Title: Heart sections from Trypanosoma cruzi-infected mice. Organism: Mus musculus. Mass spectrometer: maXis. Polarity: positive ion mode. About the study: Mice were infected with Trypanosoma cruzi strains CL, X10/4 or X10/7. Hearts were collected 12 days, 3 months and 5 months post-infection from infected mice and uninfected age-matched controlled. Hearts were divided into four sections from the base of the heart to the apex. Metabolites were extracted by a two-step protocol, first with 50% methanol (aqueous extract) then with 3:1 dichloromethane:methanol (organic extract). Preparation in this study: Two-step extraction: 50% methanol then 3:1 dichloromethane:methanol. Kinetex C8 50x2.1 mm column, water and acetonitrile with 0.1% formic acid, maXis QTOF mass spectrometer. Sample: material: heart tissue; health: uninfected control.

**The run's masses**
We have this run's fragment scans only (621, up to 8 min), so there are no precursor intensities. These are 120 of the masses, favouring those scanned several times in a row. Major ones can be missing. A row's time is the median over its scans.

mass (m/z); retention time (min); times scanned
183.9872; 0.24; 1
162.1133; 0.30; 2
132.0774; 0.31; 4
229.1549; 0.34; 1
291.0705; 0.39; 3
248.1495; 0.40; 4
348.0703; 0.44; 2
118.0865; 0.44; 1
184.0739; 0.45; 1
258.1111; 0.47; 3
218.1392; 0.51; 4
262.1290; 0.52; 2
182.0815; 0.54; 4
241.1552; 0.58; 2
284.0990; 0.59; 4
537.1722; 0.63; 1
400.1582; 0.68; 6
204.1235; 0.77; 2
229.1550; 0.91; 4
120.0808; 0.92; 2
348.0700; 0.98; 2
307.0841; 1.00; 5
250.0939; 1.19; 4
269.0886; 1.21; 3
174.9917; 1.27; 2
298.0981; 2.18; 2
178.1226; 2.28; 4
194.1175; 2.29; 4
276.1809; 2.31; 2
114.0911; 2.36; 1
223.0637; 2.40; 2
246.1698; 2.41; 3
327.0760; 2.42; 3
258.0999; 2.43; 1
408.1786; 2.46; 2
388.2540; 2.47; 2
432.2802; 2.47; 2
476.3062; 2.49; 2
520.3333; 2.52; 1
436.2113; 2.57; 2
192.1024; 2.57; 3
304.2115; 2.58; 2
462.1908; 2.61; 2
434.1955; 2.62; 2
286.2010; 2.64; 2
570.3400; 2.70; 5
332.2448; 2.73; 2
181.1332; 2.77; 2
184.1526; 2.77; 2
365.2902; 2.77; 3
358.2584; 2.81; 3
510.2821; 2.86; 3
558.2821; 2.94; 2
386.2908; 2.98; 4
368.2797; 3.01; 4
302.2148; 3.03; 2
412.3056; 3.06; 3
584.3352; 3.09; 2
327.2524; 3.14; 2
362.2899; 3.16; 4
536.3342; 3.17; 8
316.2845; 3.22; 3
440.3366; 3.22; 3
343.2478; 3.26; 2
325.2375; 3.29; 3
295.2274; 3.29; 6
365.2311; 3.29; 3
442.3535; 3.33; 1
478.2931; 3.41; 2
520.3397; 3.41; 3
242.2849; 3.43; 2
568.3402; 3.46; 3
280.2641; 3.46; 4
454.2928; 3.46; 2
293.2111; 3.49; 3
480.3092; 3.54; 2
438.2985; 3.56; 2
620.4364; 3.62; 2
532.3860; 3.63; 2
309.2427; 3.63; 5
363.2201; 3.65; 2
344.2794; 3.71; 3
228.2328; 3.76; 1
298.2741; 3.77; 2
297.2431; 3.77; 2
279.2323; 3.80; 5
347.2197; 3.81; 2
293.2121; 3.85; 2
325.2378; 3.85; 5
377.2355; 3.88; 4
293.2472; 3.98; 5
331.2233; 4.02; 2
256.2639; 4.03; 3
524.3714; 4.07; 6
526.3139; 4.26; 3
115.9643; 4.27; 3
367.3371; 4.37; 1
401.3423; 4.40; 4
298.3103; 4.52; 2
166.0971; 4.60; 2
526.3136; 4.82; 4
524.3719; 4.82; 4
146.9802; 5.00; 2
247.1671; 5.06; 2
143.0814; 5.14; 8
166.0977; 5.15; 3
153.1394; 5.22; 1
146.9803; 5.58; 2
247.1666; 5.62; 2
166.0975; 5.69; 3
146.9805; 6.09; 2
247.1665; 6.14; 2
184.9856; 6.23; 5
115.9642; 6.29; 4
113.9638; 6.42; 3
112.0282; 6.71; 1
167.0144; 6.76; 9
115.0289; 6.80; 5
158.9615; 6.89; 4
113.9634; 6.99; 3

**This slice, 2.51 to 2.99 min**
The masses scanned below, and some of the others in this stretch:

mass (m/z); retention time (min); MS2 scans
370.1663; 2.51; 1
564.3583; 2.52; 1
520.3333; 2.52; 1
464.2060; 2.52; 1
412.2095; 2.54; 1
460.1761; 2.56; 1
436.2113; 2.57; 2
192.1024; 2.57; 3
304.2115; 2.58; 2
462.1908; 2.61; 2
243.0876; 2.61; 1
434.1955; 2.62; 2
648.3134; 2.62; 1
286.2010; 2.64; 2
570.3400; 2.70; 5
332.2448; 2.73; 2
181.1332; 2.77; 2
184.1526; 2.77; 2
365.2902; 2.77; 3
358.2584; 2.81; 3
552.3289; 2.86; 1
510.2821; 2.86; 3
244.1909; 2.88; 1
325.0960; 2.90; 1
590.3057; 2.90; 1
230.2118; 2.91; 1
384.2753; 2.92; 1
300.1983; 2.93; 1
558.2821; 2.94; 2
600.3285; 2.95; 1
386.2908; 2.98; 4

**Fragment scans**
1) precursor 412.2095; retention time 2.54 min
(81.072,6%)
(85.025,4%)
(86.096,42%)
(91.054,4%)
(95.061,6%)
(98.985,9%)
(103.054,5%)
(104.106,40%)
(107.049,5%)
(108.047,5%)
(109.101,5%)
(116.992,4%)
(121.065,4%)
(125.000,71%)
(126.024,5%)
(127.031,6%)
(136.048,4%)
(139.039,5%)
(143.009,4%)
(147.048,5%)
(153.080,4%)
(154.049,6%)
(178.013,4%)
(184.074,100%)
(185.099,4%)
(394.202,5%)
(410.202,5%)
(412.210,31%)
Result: A weak lead: LPC 9:1;O, C17H34NO8P, [M+H]+. (p = 0.85).
Peak assignments: 86.096 = C5H12N+; 91.054 = C7H7+; 98.985 = H4O4P+; 103.054 = C8H7+; 104.106 = C5H14NO+; 107.049 = C7H7O+; 109.101 = C8H13+; 121.065 = C8H9O+; 125.000 = C2H6O4P+; 139.039 = C7H7O3+; 143.009 = C2H8O5P+; 154.049 = C7H8NO3+; 394.202 = C17H33NO7P+

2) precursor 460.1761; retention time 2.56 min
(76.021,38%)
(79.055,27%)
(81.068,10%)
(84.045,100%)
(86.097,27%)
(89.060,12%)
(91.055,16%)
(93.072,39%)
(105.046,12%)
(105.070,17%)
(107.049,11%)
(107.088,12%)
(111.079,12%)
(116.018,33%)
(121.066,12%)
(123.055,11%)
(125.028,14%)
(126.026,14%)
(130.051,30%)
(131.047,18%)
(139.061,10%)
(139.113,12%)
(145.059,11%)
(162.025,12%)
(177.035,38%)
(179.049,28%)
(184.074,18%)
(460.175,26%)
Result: Ion formula probably C19H30N3O8S+. (p = 0.61).
Peak assignments: 76.021 = C2H6NS+; 79.055 = C6H7+; 84.045 = C4H6NO+; 86.097 = C5H12N+; 89.060 = C4H9O2+; 91.055 = C7H7+; 93.072 = C7H9+; 105.046 = C6H5N2+; 105.070 = C8H9+; 107.049 = C7H7O+; 116.018 = C4H6NOS+; 121.066 = C8H9O+; 123.055 = C6H7N2O+; 125.028 = C3H9O3S+; 130.051 = C5H8NO3+; 131.047 = C4H7N2O3+; 139.061 = C4H11O5+; 139.113 = C9H15O+; 460.175 = C19H30N3O8S+ precursor
Structure candidates for C19H29N3O8S [M+H]+, most likely first: CCC=CC=CC(CC(=O)O)SCC(NC(=O)CCC(N)C(=O)O)C(=O)NCC(=O)O (in silico) (0.10); something else (0.90)

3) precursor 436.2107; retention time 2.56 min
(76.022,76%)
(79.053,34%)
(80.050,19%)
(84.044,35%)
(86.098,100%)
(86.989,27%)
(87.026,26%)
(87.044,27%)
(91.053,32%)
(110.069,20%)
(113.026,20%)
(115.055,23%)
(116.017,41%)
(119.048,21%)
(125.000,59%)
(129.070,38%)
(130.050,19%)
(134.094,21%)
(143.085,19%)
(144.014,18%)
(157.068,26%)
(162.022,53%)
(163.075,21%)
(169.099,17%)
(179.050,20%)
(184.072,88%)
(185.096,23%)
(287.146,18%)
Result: Fragments with one fitting formula: 129.070 C10H9+, 115.055 C9H7+, 87.044 C4H7O2+, 86.098 C5H12N+, 80.050 C5H6N+. Formula: undetermined. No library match.

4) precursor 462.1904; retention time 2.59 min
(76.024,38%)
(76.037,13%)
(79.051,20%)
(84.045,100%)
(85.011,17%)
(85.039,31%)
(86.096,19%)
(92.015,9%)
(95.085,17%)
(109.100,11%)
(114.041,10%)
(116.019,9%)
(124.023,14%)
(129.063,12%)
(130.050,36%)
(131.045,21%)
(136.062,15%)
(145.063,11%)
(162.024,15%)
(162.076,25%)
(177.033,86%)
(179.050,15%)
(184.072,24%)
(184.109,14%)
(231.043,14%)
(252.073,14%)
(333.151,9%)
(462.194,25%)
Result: Likely formula C19H31N3O8S ([M+H]+, ion C19H32N3O8S+). (p = 0.75). Likely class: Carboxylic acids and derivatives.
Peak assignments: 84.045 = C4H6NO+; 85.011 = C4H5S+; 85.039 = C3H5N2O+; 86.096 = C5H12N+; 92.015 = C2H6NOS+; 95.085 = C7H11+; 109.100 = C8H13+; 130.050 = C5H8NO3+; 131.045 = C4H7N2O3+; 136.062 = C4H10NO4+; 162.024 = C5H8NO3S+; 162.076 = C6H12NO4+; 184.072 = C7H10N3O3+; 184.109 = C8H14N3O2+; 252.073 = C8H14NO8+; 462.194 = C19H32N3O8S+ precursor

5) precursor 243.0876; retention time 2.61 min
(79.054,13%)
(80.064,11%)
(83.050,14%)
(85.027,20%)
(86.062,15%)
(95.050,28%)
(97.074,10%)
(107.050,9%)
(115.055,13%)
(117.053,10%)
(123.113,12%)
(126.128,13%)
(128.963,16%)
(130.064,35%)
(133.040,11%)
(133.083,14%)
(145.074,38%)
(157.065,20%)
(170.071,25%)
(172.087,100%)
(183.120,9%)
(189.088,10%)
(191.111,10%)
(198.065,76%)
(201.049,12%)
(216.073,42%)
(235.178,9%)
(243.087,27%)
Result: [M+H]+ of C12H10N4O2, probably lumichrome, Cc1cc2nc3[nH]c(=O)[nH]c(=O)c3nc2cc1C. (p = 0.78). Likely class: Pteridines and derivatives.
Peak assignments: 79.054 = C6H7+; 83.050 = C5H7O+; 95.050 = C6H7O+; 107.050 = C7H7O+; 115.055 = C9H7+; 130.064 = C9H8N+; 133.040 = C7H5N2O+; 170.071 = C10H8N3+; 172.087 = C10H10N3+; 198.065 = C11H8N3O+; 243.087 = C12H11N4O2+ precursor
Structure candidates for C12H10N4O2 [M+H]+, most likely first: lumichrome, Cc1cc2nc3[nH]c(=O)[nH]c(=O)c3nc2cc1C (0.78); 6,9-dimethyl-1H-benzo[g]pteridine-2,4-dione, Cc1ccc(C)c2nc3c(=O)[nH]c(=O)[nH]c3nc12 (0.04); Cc1cc2nc3[nH]c(=O)c(=O)[nH]c3nc2cc1C (0.03); something else (0.15)

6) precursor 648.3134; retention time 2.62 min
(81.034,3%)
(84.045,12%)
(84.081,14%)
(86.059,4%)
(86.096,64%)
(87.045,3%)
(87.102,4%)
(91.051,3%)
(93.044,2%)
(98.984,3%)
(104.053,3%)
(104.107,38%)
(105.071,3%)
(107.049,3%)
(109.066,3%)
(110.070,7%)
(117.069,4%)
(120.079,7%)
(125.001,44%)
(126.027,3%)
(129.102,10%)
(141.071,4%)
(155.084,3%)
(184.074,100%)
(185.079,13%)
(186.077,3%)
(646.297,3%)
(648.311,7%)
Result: Fragments with one fitting formula: 104.107 C5H14NO+, 86.096 C5H12N+, 84.081 C5H10N+, 84.045 C4H6NO+. Possible markers: 104.107 (choline). Formula: undetermined. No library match.

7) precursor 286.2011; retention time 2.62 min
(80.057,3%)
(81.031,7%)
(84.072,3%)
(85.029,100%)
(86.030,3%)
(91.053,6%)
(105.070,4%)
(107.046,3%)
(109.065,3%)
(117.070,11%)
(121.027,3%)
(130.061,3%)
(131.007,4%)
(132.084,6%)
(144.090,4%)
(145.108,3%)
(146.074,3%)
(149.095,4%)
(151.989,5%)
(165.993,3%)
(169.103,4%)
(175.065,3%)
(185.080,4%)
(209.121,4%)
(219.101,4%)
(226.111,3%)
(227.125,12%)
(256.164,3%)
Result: Ion formula probably C15H28NO4+. (p = 0.80). Likely class: Fatty Acyls.
Peak assignments: 85.029 = C4H5O2+; 91.053 = C7H7+; 117.070 = C9H9+; 185.080 = C9H13O4+

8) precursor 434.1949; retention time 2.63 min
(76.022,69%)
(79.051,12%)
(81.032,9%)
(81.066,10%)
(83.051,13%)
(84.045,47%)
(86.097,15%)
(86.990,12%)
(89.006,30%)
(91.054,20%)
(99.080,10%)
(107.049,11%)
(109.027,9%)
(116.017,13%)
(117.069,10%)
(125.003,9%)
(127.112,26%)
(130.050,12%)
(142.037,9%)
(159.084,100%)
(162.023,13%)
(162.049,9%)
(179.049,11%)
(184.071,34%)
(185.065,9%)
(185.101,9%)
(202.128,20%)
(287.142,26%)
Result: Fragments with one fitting formula: 130.050 C5H8NO3+, 86.097 C5H12N+, 84.045 C4H6NO+, 83.051 C5H7O+. Possible markers: 84.045 (glutamate or glutamine fragment). Candidate ion formulas, none certain: C18H32N3O7S+, score 0.08. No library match.

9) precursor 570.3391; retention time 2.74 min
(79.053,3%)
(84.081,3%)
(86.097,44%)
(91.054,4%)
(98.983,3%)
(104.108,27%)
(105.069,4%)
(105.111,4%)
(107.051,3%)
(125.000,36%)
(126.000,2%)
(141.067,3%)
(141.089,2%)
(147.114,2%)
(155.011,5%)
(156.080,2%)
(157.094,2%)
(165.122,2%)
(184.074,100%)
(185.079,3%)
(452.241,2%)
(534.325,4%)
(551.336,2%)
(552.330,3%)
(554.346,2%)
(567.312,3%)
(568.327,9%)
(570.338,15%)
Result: Fragments with one fitting formula: 104.108 C5H14NO+, 86.097 C5H12N+. Possible markers: 104.108 (choline). Candidate ion formulas, none certain: C31H49NNaO7+, score 0.25. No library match.

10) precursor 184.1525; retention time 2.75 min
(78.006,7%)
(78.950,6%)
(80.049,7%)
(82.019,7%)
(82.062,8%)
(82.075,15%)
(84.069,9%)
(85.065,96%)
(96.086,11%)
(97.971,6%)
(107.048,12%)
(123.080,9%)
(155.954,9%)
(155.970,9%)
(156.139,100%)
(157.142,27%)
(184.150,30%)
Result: Likely inorganic or metal-containing ion. This scan alone may not settle the call. (p = 0.71)

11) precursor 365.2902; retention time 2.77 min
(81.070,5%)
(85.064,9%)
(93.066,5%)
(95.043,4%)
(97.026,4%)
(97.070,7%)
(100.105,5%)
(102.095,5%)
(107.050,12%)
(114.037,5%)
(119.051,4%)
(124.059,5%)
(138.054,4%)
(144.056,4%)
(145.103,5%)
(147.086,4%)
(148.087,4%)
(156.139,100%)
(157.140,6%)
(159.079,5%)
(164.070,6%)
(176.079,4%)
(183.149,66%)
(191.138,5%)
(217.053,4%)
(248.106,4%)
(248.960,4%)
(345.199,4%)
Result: Ion formula probably C20H37N4O2+. This scan alone may not settle the call. (p = 0.90).
Peak assignments: 81.070 = C6H9+; 85.064 = C5H9O+; 93.066 = C2H9N2O2+; 107.050 = C7H7O+; 119.051 = C8H7O+; 144.056 = C8H6N3+; 148.087 = C8H10N3+; 156.139 = C9H18NO+; 164.070 = C9H10NO2+; 183.149 = C10H19N2O+

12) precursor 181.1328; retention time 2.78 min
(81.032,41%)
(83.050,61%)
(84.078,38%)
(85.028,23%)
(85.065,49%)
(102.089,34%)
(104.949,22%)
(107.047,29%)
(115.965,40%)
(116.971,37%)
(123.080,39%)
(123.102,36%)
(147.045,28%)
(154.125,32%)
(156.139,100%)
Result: Ion formula probably C10H17N2O+. This scan alone may not settle the call. Much of the strong signal is not assigned to this ion.

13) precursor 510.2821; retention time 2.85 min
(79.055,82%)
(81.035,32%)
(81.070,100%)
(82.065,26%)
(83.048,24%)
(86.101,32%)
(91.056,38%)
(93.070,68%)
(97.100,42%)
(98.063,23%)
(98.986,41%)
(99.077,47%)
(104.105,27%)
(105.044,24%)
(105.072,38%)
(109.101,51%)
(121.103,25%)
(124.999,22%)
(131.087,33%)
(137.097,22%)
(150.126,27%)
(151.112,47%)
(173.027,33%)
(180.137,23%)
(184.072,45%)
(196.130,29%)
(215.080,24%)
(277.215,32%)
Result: Fragments with one fitting formula: 109.101 C8H13+, 97.100 C7H13+, 93.070 C7H9+, 81.035 C5H5O+, 79.055 C6H7+. Formula: undetermined. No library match.

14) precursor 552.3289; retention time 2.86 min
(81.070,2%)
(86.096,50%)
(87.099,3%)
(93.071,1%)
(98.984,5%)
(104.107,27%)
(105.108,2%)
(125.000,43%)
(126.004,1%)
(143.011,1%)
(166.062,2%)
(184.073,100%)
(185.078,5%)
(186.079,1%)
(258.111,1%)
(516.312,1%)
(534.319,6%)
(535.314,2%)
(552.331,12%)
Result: A weak lead: PC 18:1;O, C26H50NO9P, [M+H]+. (p = 0.75).
Peak assignments: 86.096 = C5H12N+; 98.984 = H4O4P+; 104.107 = C5H14NO+; 125.000 = C2H6O4P+; 184.073 = C5H15NO4P+; 534.319 = C26H49NO8P+; 552.331 = C26H51NO9P+ precursor

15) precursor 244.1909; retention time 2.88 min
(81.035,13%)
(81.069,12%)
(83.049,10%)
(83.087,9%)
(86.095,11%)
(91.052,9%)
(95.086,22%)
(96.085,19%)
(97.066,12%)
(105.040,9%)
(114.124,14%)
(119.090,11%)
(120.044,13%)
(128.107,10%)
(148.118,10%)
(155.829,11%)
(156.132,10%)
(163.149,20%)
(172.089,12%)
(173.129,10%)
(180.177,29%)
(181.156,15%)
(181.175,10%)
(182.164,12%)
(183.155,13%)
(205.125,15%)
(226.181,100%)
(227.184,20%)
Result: Likely formula C13H25NO3 ([M+H]+, ion C13H26NO3+). Much of the strong signal is not assigned to this ion.

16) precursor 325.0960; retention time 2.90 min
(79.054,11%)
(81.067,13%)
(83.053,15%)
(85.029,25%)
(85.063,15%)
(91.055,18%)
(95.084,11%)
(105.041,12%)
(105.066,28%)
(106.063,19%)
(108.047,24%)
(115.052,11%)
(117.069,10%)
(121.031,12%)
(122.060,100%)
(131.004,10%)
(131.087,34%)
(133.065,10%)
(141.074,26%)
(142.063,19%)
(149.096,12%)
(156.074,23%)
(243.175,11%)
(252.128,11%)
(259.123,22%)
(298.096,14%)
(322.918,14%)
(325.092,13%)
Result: Likely formula C13H16N4O4S ([M+H]+, ion C13H17N4O4S+). (p = 0.87). Likely class: Benzene and substituted derivatives. This scan alone may not settle the call.
Peak assignments: 79.054 = C6H7+; 85.029 = C4H5O2+; 91.055 = C7H7+; 95.084 = C7H11+; 105.066 = C3H9N2O2+; 117.069 = C9H9+; 121.031 = C4H9O2S+; 122.060 = C7H8NO+; 131.087 = C10H11+; 133.065 = C9H9O+; 141.074 = C8H13S+; 149.096 = C10H13O+
Structure candidates for C13H16N4O4S [M+H]+, most likely first: CCOc1cc(NS(=O)(=O)c2ccc(N)cc2)nc(OC)n1 (in silico) (0.07); CCOc1nc(NS(=O)(=O)c2ccc(N)cc2)cc(OC)n1 (in silico) (0.04); something else (0.89)

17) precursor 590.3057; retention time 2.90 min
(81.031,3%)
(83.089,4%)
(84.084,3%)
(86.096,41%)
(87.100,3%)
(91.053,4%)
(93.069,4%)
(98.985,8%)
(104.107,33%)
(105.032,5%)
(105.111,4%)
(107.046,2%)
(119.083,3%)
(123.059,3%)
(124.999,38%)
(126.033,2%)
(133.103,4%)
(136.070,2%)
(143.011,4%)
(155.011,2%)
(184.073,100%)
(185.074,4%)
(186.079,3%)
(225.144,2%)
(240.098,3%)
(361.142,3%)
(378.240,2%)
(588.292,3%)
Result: Ion formula probably C28H49NO10P+. (p = 0.75).
Peak assignments: 86.096 = C5H12N+; 93.069 = C7H9+; 98.985 = H4O4P+; 104.107 = C5H14NO+; 124.999 = C2H6O4P+; 184.073 = C5H15NO4P+

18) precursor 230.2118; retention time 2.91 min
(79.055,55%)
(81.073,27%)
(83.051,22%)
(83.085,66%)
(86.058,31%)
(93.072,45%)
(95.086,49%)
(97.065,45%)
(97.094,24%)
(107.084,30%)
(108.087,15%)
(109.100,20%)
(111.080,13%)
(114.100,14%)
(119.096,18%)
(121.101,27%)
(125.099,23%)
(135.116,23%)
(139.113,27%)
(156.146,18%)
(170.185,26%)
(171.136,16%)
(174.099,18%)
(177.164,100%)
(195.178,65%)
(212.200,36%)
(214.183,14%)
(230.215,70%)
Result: Neutral losses: H2O to 212.200. Fragments with one fitting formula: 83.085 C6H11+. Formula: undetermined. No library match.

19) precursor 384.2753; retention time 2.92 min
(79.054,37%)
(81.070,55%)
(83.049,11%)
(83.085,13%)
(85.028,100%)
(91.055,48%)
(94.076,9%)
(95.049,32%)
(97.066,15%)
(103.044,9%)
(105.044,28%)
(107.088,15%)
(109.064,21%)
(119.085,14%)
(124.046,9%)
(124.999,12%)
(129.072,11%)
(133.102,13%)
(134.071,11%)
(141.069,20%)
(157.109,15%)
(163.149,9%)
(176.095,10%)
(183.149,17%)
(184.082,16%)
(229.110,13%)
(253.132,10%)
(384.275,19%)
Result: Ion formula probably C21H38NO5+. (p = 0.80).
Peak assignments: 79.054 = C6H7+; 81.070 = C6H9+; 83.049 = C5H7O+; 83.085 = C6H11+; 85.028 = C4H5O2+; 91.055 = C7H7+; 95.049 = C6H7O+; 97.066 = C6H9O+; 109.064 = C7H9O+; 119.085 = C9H11+; 133.102 = C10H13+; 141.069 = C11H9+; 163.149 = C12H19+; 384.275 = C21H38NO5+ precursor

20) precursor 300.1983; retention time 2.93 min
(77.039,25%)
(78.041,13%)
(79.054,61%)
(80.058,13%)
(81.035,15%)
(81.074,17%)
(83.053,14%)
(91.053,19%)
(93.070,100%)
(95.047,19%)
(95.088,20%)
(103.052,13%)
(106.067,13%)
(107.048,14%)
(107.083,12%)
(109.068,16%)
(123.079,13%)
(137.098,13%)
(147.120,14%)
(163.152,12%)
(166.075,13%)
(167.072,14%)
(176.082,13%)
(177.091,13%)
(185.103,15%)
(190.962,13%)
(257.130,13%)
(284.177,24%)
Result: Fragments with one fitting formula: 137.098 C9H13O+, 93.070 C7H9+, 81.035 C5H5O+, 77.039 C6H5+. Candidate ion formulas, none certain: C19H26NO2+, score 0.41. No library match.

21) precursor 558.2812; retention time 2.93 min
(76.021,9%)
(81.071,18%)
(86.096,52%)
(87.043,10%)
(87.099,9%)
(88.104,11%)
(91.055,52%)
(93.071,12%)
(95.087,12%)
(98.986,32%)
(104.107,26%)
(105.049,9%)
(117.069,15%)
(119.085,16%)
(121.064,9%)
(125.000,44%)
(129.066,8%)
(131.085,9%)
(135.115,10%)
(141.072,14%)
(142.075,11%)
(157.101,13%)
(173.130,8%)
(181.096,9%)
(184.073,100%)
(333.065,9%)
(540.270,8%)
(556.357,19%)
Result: Fragments with one fitting formula: 157.101 C12H13+, 104.107 C5H14NO+, 95.087 C7H11+, 93.071 C7H9+, 91.055 C7H7+, 87.043 C4H7O2+, 86.096 C5H12N+, 81.071 C6H9+. Possible markers: 104.107 (choline), 91.055 (benzyl or tropylium). Candidate ion formulas, none certain: C25H46NNaO9P+, score 0.13. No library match.

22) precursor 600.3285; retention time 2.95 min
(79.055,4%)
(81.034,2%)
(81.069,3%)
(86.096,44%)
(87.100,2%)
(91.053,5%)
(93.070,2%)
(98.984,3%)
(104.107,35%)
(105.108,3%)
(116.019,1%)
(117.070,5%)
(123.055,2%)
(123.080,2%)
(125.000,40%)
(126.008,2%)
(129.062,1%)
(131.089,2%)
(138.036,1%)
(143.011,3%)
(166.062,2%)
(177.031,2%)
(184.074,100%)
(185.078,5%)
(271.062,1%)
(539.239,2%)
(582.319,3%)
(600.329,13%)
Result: Likely formula C30H50NO9P ([M+H]+, ion C30H51NO9P+). (p = 0.71). Likely class: Glycerophospholipids.
Peak assignments: 86.096 = C5H12N+; 91.053 = C7H7+; 104.107 = C5H14NO+; 117.070 = C9H9+; 125.000 = C2H6O4P+; 600.329 = C30H51NO9P+ precursor

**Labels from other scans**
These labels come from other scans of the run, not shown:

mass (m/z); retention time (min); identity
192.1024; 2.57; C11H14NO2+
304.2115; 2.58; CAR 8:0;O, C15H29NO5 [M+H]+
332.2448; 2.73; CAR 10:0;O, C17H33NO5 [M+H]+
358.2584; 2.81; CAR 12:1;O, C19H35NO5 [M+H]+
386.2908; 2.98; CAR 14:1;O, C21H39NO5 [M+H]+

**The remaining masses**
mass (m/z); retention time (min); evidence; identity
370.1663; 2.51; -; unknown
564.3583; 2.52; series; likely a PEG-type polymer or detergent, in a series with steps of C2H4O
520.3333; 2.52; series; likely a PEG-type polymer or detergent, in a series with steps of C2H4O
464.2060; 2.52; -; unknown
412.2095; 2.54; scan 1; tentatively LPC 9:1;O, C17H34NO8P [M+H]+
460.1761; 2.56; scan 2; tentatively C19H30N3O8S+
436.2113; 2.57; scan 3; unknown
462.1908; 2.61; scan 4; probably C19H31N3O8S [M+H]+
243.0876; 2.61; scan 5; likely lumichrome, C12H10N4O2 [M+H]+
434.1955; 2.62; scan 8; unknown
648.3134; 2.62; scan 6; unknown
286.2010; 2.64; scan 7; tentatively C15H28NO4+
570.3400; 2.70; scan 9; unknown
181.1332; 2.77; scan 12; tentatively C10H17N2O+ (the spectrum may be mixed)
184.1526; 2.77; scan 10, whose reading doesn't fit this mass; unknown
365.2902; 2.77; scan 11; tentatively C20H37N4O2+
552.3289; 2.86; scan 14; tentatively PC 18:1;O, C26H50NO9P [M+H]+
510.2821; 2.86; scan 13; unknown
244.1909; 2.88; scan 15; probably C13H25NO3 [M+H]+ (the spectrum may be mixed)
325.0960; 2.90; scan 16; probably C13H16N4O4S [M+H]+
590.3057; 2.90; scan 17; tentatively C28H49NO10P+
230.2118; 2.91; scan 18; unknown
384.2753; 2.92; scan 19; tentatively C21H38NO5+
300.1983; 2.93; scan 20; unknown
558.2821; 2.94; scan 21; unknown
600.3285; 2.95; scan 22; probably C30H50NO9P [M+H]+